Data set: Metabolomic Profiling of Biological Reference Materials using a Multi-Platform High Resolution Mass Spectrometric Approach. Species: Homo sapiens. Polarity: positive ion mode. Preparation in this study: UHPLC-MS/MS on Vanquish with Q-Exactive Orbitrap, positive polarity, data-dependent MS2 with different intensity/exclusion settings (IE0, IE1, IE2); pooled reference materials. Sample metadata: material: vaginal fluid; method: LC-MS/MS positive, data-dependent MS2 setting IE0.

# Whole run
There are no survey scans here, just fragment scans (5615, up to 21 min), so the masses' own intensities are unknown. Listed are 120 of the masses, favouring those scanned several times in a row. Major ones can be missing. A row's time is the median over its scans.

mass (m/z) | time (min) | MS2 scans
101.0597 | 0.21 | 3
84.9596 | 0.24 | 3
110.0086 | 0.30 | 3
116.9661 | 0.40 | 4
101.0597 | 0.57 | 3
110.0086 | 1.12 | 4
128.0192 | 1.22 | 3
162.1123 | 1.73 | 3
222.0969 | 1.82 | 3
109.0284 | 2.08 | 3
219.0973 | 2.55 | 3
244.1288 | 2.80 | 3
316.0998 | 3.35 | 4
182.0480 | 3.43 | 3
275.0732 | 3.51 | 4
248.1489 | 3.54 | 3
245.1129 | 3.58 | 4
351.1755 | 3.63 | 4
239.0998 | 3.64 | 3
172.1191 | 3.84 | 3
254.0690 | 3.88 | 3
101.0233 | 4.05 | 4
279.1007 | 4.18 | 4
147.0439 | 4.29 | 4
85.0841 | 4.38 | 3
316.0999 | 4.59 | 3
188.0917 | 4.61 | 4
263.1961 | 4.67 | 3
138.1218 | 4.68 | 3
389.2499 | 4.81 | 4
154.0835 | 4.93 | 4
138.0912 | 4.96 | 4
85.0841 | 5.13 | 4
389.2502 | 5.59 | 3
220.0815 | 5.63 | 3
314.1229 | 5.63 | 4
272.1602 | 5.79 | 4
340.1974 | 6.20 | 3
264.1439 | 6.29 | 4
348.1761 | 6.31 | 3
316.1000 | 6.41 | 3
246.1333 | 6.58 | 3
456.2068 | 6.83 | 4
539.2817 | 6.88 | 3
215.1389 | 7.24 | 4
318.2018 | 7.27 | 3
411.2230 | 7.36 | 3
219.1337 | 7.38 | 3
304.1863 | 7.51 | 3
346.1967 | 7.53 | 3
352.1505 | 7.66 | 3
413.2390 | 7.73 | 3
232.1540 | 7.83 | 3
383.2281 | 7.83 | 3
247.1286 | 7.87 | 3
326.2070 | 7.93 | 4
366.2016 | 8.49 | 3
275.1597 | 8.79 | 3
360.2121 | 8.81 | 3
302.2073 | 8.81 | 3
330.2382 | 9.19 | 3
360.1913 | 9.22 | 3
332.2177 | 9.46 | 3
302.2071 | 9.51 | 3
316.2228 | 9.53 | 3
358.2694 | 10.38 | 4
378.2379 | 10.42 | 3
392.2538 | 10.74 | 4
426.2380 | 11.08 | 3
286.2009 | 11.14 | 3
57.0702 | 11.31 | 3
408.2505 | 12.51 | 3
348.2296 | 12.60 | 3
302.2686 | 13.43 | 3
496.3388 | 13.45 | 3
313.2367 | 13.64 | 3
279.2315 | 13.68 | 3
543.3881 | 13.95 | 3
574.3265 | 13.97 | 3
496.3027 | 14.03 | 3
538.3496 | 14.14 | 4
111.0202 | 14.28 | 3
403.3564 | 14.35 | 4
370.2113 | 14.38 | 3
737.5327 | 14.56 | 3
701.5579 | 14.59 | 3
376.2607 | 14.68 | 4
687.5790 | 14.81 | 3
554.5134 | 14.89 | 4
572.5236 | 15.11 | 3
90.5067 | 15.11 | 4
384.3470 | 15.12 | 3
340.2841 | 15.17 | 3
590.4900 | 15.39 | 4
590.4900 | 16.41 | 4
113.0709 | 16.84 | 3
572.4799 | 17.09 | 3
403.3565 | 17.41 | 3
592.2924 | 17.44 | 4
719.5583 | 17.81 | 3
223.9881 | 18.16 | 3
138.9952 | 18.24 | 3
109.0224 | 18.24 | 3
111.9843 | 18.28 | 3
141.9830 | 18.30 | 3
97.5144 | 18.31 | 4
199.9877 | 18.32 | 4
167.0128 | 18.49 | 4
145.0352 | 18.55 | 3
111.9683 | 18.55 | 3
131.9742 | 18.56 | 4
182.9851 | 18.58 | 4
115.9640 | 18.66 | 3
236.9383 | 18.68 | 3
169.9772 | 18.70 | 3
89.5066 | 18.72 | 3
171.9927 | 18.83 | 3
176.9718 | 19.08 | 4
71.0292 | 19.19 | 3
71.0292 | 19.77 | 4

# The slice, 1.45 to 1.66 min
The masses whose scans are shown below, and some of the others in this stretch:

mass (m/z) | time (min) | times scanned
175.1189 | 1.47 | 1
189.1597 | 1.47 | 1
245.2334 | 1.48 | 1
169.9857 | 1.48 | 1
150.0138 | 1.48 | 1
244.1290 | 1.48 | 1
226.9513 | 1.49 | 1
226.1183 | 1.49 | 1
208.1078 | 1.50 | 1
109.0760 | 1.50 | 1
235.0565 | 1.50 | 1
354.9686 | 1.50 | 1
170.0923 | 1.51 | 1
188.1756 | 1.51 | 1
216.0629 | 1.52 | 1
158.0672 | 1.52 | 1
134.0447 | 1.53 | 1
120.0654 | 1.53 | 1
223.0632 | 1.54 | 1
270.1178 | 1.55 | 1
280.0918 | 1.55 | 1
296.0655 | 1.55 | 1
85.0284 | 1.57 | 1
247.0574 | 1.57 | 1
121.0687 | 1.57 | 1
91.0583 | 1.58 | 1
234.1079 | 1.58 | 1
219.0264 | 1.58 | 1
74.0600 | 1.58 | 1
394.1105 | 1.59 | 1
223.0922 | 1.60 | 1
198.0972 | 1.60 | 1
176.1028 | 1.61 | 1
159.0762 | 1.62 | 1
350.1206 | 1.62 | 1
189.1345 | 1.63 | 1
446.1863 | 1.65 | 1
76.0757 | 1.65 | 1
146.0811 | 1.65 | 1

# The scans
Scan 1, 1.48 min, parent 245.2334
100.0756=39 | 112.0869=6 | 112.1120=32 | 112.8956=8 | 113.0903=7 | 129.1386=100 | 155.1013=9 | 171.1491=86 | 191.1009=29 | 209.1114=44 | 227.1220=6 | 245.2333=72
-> Likely N1-acetylspermine, CC(=O)NCCCNCCCCNCCCN or a close isomer (C12H28N4O, [M+H]+). (p = 0.89).
Peaks:
- m/z 245.2333 precursor
- m/z 171.1491 C9H19N2O+ loss of C3H10N2
- m/z 129.1386 C7H17N2+
- m/z 112.1120 C7H14N+
- m/z 112.0869 C5H10N3+
- m/z 100.0756 C5H10NO+
Structure candidates for C12H28N4O [M+H]+, most likely first:
- N1-acetylspermine, CC(=O)NCCCNCCCCNCCCN, p=44%
- not listed, p=56%

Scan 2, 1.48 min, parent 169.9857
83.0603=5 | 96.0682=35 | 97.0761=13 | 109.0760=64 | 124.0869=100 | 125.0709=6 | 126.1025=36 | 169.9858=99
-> No confident formula. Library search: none.

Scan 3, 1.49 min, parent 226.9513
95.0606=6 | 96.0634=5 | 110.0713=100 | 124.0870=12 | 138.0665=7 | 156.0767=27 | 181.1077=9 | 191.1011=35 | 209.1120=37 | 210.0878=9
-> No confident formula. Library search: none.

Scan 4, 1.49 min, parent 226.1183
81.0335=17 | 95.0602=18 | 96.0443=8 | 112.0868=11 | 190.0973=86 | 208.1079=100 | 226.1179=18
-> Ion formula C10H16N3O3+; adduct and structure open. (p = 1.00).
Peaks:
- m/z 226.1179 precursor
- m/z 208.1079 C10H14N3O2+ loss of H2O
- m/z 190.0973 C10H12N3O+ loss of 2 H2O
- m/z 112.0868 C5H10N3+
- m/z 96.0443 C5H6NO+
- m/z 95.0602 C5H7N2+
- m/z 81.0335 C5H5O+

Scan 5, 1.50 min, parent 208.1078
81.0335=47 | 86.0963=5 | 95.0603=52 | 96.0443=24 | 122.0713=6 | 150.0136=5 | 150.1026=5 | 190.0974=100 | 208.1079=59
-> Ion formula C10H14N3O2+; adduct and structure open. (p = 0.99).
Peaks:
- m/z 208.1079 precursor
- m/z 190.0974 C10H12N3O+ loss of H2O
- m/z 150.1026 C8H12N3+ loss of C2H2O2
- m/z 122.0713 C6H8N3+ loss of C4H6O2
- m/z 96.0443 C5H6NO+
- m/z 95.0603 C5H7N2+
- m/z 81.0335 C5H5O+

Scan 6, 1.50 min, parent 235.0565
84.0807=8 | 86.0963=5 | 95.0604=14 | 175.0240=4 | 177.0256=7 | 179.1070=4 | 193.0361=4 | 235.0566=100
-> Tentative composition C6H13KN4NaO2+. This ion alone may not settle the call. (p = 0.78).
Peaks:
- m/z 235.0566 precursor
- m/z 175.0240 C5H9KN2NaO+ loss of CH4N2O
- m/z 95.0604 C5H7N2+
- m/z 86.0963 C5H12N+
- m/z 84.0807 C5H10N+

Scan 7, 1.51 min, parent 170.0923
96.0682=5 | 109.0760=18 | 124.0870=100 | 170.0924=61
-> Likely 1-Methyl-L-histidine, Cn1cnc(CC(N)C(=O)O)c1 (C7H11N3O2, [M+H]+). (p = 0.79).
Peaks:
- m/z 170.0924 precursor
- m/z 124.0870 C6H10N3+ loss of CH2O2
- m/z 109.0760 C6H9N2+ loss of CH3NO2
Structure candidates for C7H11N3O2 [M+H]+, most likely first:
- 1-Methyl-L-histidine, Cn1cnc(CC(N)C(=O)O)c1, p=79%
- 3-methylhistidine, Cn1cncc1CC(N)C(=O)O, p=4%
- not listed, p=17%

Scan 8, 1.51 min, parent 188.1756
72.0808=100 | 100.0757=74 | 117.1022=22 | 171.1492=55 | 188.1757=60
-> Likely N8-Acetylspermidine, CC(=O)NCCCCNCCCN or a close isomer (C9H21N3O, [M+H]+). (p = 0.71).
Peaks:
- m/z 188.1757 precursor
- m/z 171.1492 C9H19N2O+ loss of NH3
- m/z 117.1022 C5H13N2O+ loss of C4H9N
- m/z 100.0757 C5H10NO+ loss of C4H12N2
- m/z 72.0808 C4H10N+

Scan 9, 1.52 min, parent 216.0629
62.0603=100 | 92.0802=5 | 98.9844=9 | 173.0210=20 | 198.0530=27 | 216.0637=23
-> Likely glycerol-3-phosphoethanolamine, NCCOP(=O)(O)OCC(O)CO (C5H14NO6P, [M+H]+). (p = 0.86).
Peaks:
- m/z 216.0637 precursor
- m/z 198.0530 C5H13NO5P+ loss of H2O
- m/z 173.0210 C3H10O6P+ loss of C2H5N
- m/z 98.9844 H4O4P+
- m/z 62.0603 C2H8NO+
Structure candidates for C5H14NO6P [M+H]+, most likely first:
- glycerol-3-phosphoethanolamine, NCCOP(=O)(O)OCC(O)CO, p=86%
- not listed, p=14%

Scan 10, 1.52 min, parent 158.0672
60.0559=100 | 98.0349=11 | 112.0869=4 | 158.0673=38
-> Likely formula C4H7N5O2 ([M+H]+, ion C4H8N5O2+). (p = 0.96).
Peaks:
- m/z 158.0673 precursor
- m/z 98.0349 C3H4N3O+ loss of CH4N2O
Structure candidates for C4H7N5O2 [M+H]+, most likely first:
- 5-guanidinohydantoin, N=C(N)NC1NC(=O)NC1=O, p=24%
- (2-amino-5-oxo-1,4-dihydroimidazol-4-yl)urea, NC(=O)NC1N=C(N)NC1=O, p=5%
- not listed, p=71%

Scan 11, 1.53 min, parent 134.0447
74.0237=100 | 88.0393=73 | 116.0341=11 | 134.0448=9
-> Likely Aspartic acid, NC(CC(=O)O)C(=O)O or a close isomer (C4H7NO4, [M+H]+). (p = 0.85). Class: Carboxylic acids and derivatives.
Peaks:
- m/z 134.0448 precursor
- m/z 116.0341 C4H6NO3+ loss of H2O
- m/z 88.0393 C3H6NO2+ loss of CH2O2
- m/z 74.0237 C2H4NO2+ loss of C2H4O2
Structure candidates for C4H7NO4 [M+H]+, most likely first:
- Aspartic acid, NC(CC(=O)O)C(=O)O, p=48%
- not listed, p=52%

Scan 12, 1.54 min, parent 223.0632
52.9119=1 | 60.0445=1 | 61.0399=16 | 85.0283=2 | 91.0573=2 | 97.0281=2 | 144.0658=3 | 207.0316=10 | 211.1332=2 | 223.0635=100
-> Reads as siloxane background ion. A better scan would help confirm this. (p = 0.93)

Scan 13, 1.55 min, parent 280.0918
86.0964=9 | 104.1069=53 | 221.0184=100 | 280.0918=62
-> [M+Na]+ of C8H20NO6P: Glycero-3-phosphocholine, C[N+](C)(C)CCOP(=O)([O-])OCC(O)CO. (p = 0.98).
Peaks:
- m/z 280.0918 precursor
- m/z 221.0184 C5H11NaO6P+ from *CCOP(=O)([O-])OCC(O)CO
- m/z 104.1069 C5H14NO+ choline
- m/z 86.0964 C5H12N+
Structure candidates for C8H20NO6P [M+Na]+, most likely first:
- Glycero-3-phosphocholine, C[N+](C)(C)CCOP(=O)([O-])OCC(O)CO, p=98%
- not listed, p=2%

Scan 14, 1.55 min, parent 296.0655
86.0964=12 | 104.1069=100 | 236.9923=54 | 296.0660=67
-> Elutes with scan 13, and together they fit one molecule, C8H20NO6P, as [M+Na]+ there and [M+K]+ here. [M+K]+ of C8H20NO6P: Glycero-3-phosphocholine, C[N+](C)(C)CCOP(=O)([O-])OCC(O)CO. (p = 0.95). Class: Glycerophospholipids.
Peaks:
- m/z 296.0660 precursor
- m/z 236.9923 C5H11KO6P+ from *CCOP(=O)([O-])OCC(O)CO
- m/z 104.1069 C5H14NO+ choline
- m/z 86.0964 C5H12N+
Structure candidates for C8H20NO6P [M+K]+, most likely first:
- Glycero-3-phosphocholine, C[N+](C)(C)CCOP(=O)([O-])OCC(O)CO, p=95%
- not listed, p=5%

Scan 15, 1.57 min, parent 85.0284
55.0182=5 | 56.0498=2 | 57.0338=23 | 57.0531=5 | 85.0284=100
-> Likely formula C4H4O2 ([M+H]+, ion C4H5O2+). A better scan would help confirm this. (p = 0.74).
Peaks:
- m/z 85.0284 precursor
- m/z 57.0338 C3H5O+ loss of CO
- m/z 55.0182 C3H3O+ loss of CH2O
Structure candidates for C4H6O3 [M+H-H2O]+, most likely first:
- Succinic acid semialdehyde, O=CCCC(=O)O, p=16%
- not listed, p=84%

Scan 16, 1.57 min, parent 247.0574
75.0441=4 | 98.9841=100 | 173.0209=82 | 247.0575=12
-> Likely glycero-3-phospho-(1'-glycerol), O=P(O)(OCC(O)CO)OCC(O)CO (C6H15O8P, [M+H]+). (p = 0.72).
Peaks:
- m/z 247.0575 precursor
- m/z 173.0209 C3H10O6P+ loss of C3H6O2
- m/z 98.9841 H4O4P+
- m/z 75.0441 C3H7O2+
Structure candidates for C6H15O8P [M+H]+, most likely first:
- glycero-3-phospho-(1'-glycerol), O=P(O)(OCC(O)CO)OCC(O)CO, p=72%
- O=P(O)(OCC(O)CO)OC(CO)CO, p=4%
- not listed, p=24%

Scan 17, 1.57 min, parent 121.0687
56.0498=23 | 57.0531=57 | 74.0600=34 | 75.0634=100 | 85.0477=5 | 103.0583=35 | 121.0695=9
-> Ion formula C4H10NO3+; adduct and structure open. The selected precursor is its M+1 isotope peak.

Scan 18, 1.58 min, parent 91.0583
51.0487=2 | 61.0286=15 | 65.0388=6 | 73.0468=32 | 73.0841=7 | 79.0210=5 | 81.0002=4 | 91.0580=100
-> Precursor loses H2O to 73.0468. No confident formula. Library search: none.

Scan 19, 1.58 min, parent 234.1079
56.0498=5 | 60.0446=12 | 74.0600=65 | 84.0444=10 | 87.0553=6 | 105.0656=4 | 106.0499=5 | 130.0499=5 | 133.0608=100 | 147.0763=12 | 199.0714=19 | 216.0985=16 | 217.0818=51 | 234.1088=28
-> Likely formula C8H15N3O5 ([M+H]+, ion C8H16N3O5+). (p = 0.99).
Peaks:
- m/z 234.1088 precursor
- m/z 217.0818 C8H13N2O5+ loss of NH3
- m/z 216.0985 C8H14N3O4+ loss of H2O
- m/z 199.0714 C8H11N2O4+ loss of H2O + NH3
- m/z 147.0763 C5H11N2O3+ loss of C3H5NO2
- m/z 133.0608 C4H9N2O3+
- m/z 130.0499 C5H8NO3+
- m/z 106.0499 C3H8NO3+
- m/z 105.0656 C3H9N2O2+
- m/z 87.0553 C3H7N2O+
- m/z 84.0444 C4H6NO+
- m/z 74.0600 C3H8NO+
- m/z 60.0446 C2H6NO+
- m/z 56.0498 C3H6N+
Structure candidates for C8H15N3O5 [M+H]+, most likely first:
- Thr-Asn, CC(O)C(N)C(=O)NC(CC(N)=O)C(=O)O, p=49%
- not listed, p=51%

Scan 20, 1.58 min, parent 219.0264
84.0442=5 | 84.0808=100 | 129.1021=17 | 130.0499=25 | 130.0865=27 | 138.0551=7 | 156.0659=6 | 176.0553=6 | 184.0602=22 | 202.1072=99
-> Low-mass fragments fit 130.0499 C5H8NO3+, 84.0442 C4H6NO+. No confident formula. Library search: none.

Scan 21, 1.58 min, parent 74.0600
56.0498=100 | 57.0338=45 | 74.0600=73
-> Likely formula C3H7NO ([M+H]+, ion C3H8NO+). (p = 0.89).
Peaks:
- m/z 74.0600 precursor
- m/z 57.0338 C3H5O+ loss of NH3
- m/z 56.0498 C3H6N+ loss of H2O
Structure candidates for C3H7NO [M+H]+, most likely first:
- Aminoacetone, CC(=O)CN, p=22%
- Propanamide, CCC(N)=O, p=9%
- 2-aminoprop-2-en-1-ol, C=C(N)CO, p=3%
- not listed, p=66%

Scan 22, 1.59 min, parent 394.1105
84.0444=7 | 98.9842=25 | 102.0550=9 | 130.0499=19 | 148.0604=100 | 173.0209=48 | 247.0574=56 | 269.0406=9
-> Ranked ion formulas (unconfirmed): C16H21NNaO9+, score 0.78; C11H25NO12P+, score 0.22. If right, neutral C16H21NO9, [M+Na]+. Under C16H21NNaO9+: fragments: 247.0574 C11H12NaO5+, 173.0209 C8H6NaO3+, 148.0604 C5H10NO4+, 130.0499 C5H8NO3+, 102.0550 C4H8NO2+, 84.0444 C4H6NO+. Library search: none.

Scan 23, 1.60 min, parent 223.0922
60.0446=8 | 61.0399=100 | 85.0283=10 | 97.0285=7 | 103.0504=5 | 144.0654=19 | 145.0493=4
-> [M+H]+ of C7H14N2O6; best candidate, uncertain: NC(=O)NC1OC(CO)C(O)C(O)C1O. (p = 0.54).
Peaks:
- m/z 145.0493 C6H9O4+ loss of CH6N2O2
- m/z 144.0654 C6H10NO3+ loss of CH5NO3
- m/z 103.0504 C3H7N2O2+
- m/z 97.0285 C5H5O2+
- m/z 85.0283 C4H5O2+
- m/z 60.0446 C2H6NO+
Structure candidates for C7H14N2O6 [M+H]+, most likely first:
- NC(=O)NC1OC(CO)C(O)C(O)C1O, p=54%
- not listed, p=46%

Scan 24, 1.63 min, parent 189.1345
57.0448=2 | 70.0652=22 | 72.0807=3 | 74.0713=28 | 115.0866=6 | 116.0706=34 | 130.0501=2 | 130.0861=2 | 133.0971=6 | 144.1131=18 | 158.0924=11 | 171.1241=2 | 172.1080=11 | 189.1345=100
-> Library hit: Targinine; C7H16N4O2; [M+H]+; CNC(=N)NCCCC(N)C(=O)O. A positional isomer or stereoisomer could give the same spectrum.
Peaks:
- m/z 189.1345 precursor
- m/z 172.1080 C7H14N3O2+ loss of NH3
- m/z 171.1241 C7H15N4O+ loss of H2O
- m/z 158.0924 C6H12N3O2+ loss of CH5N
- m/z 144.1131 C6H14N3O+ loss of CH3NO
- m/z 133.0971 C5H13N2O2+ from *NCCCC(N)C(=O)O
- m/z 116.0706 C5H10NO2+ from *CCCC(N)C(=O)O
- m/z 115.0866 C5H11N2O+ loss of C2H6N2O
- m/z 72.0807 C4H10N+
- m/z 70.0652 C4H8N+
- m/z 57.0448 C2H5N2+

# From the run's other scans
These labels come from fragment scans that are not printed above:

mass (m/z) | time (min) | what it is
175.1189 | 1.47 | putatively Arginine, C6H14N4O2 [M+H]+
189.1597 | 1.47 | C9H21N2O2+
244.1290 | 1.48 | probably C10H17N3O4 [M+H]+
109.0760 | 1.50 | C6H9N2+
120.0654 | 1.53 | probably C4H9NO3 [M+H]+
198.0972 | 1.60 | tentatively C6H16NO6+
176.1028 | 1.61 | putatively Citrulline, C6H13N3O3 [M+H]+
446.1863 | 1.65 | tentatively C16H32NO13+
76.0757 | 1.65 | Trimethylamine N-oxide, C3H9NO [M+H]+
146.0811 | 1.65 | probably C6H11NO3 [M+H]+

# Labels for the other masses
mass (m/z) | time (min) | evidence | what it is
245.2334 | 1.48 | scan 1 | likely N1-acetylspermine or an isomer, C12H28N4O [M+H]+
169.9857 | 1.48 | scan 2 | unlabelled
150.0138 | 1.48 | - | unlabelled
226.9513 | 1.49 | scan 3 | unlabelled
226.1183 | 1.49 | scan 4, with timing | probably [M+H-H2O]+ of the molecule that gives 244.1290 (C10H17N3O4)
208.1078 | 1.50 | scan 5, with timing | probably [M+H-2H2O]+ of the molecule that gives 244.1290 (C10H17N3O4)
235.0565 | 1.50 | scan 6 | tentatively C6H13KN4NaO2+
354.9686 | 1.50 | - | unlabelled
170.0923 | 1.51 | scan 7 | likely 1-Methyl-L-histidine, C7H11N3O2 [M+H]+
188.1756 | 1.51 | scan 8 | likely N8-Acetylspermidine or an isomer, C9H21N3O [M+H]+
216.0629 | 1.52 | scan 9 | likely glycerol-3-phosphoethanolamine, C5H14NO6P [M+H]+
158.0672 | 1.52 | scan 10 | probably C4H7N5O2 [M+H]+
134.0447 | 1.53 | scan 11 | likely Aspartic acid or an isomer, C4H7NO4 [M+H]+
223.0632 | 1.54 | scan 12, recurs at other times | probably a siloxane background ion (perhaps background, or a peak's tail)
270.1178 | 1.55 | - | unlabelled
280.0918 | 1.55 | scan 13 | Glycero-3-phosphocholine, C8H20NO6P [M+Na]+
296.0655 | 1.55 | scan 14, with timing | probably [M+K]+ of the molecule that gives 280.0918 (Glycero-3-phosphocholine)
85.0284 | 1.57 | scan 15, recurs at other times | probably C4H4O2 [M+H]+ (perhaps background, or a peak's tail)
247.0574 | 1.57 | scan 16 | likely glycero-3-phospho-(1'-glycerol), C6H15O8P [M+H]+
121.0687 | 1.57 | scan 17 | perhaps an isotope peak of C4H10NO3+
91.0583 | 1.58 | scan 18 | unlabelled
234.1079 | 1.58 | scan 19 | probably C8H15N3O5 [M+H]+
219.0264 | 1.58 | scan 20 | unlabelled
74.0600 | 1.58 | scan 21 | probably C3H7NO [M+H]+
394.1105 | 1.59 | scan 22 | unlabelled
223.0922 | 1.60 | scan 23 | tentatively NC(=O)NC1OC(CO)C(O)C(O)C1O, C7H14N2O6 [M+H]+
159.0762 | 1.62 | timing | probably [M+H-NH3]+ of the molecule that gives 176.1028 (putatively Citrulline)
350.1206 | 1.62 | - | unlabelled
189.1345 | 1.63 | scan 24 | putatively Targinine, C7H16N4O2 [M+H]+

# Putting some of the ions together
- At 1.48 min, 3 masses probably come from one molecule, C10H17N3O4: 244.1290 [M+H]+, 226.1183 [M+H-H2O]+ and 208.1078 [M+H-2H2O]+.
- At 1.55 min, 2 masses probably come from one molecule, Glycero-3-phosphocholine (C8H20NO6P): 280.0918 [M+Na]+ and 296.0655 [M+K]+.
- At 1.61 min, 2 masses probably come from one molecule, putatively Citrulline (C6H13N3O3): 176.1028 [M+H]+ and 159.0762 [M+H-NH3]+.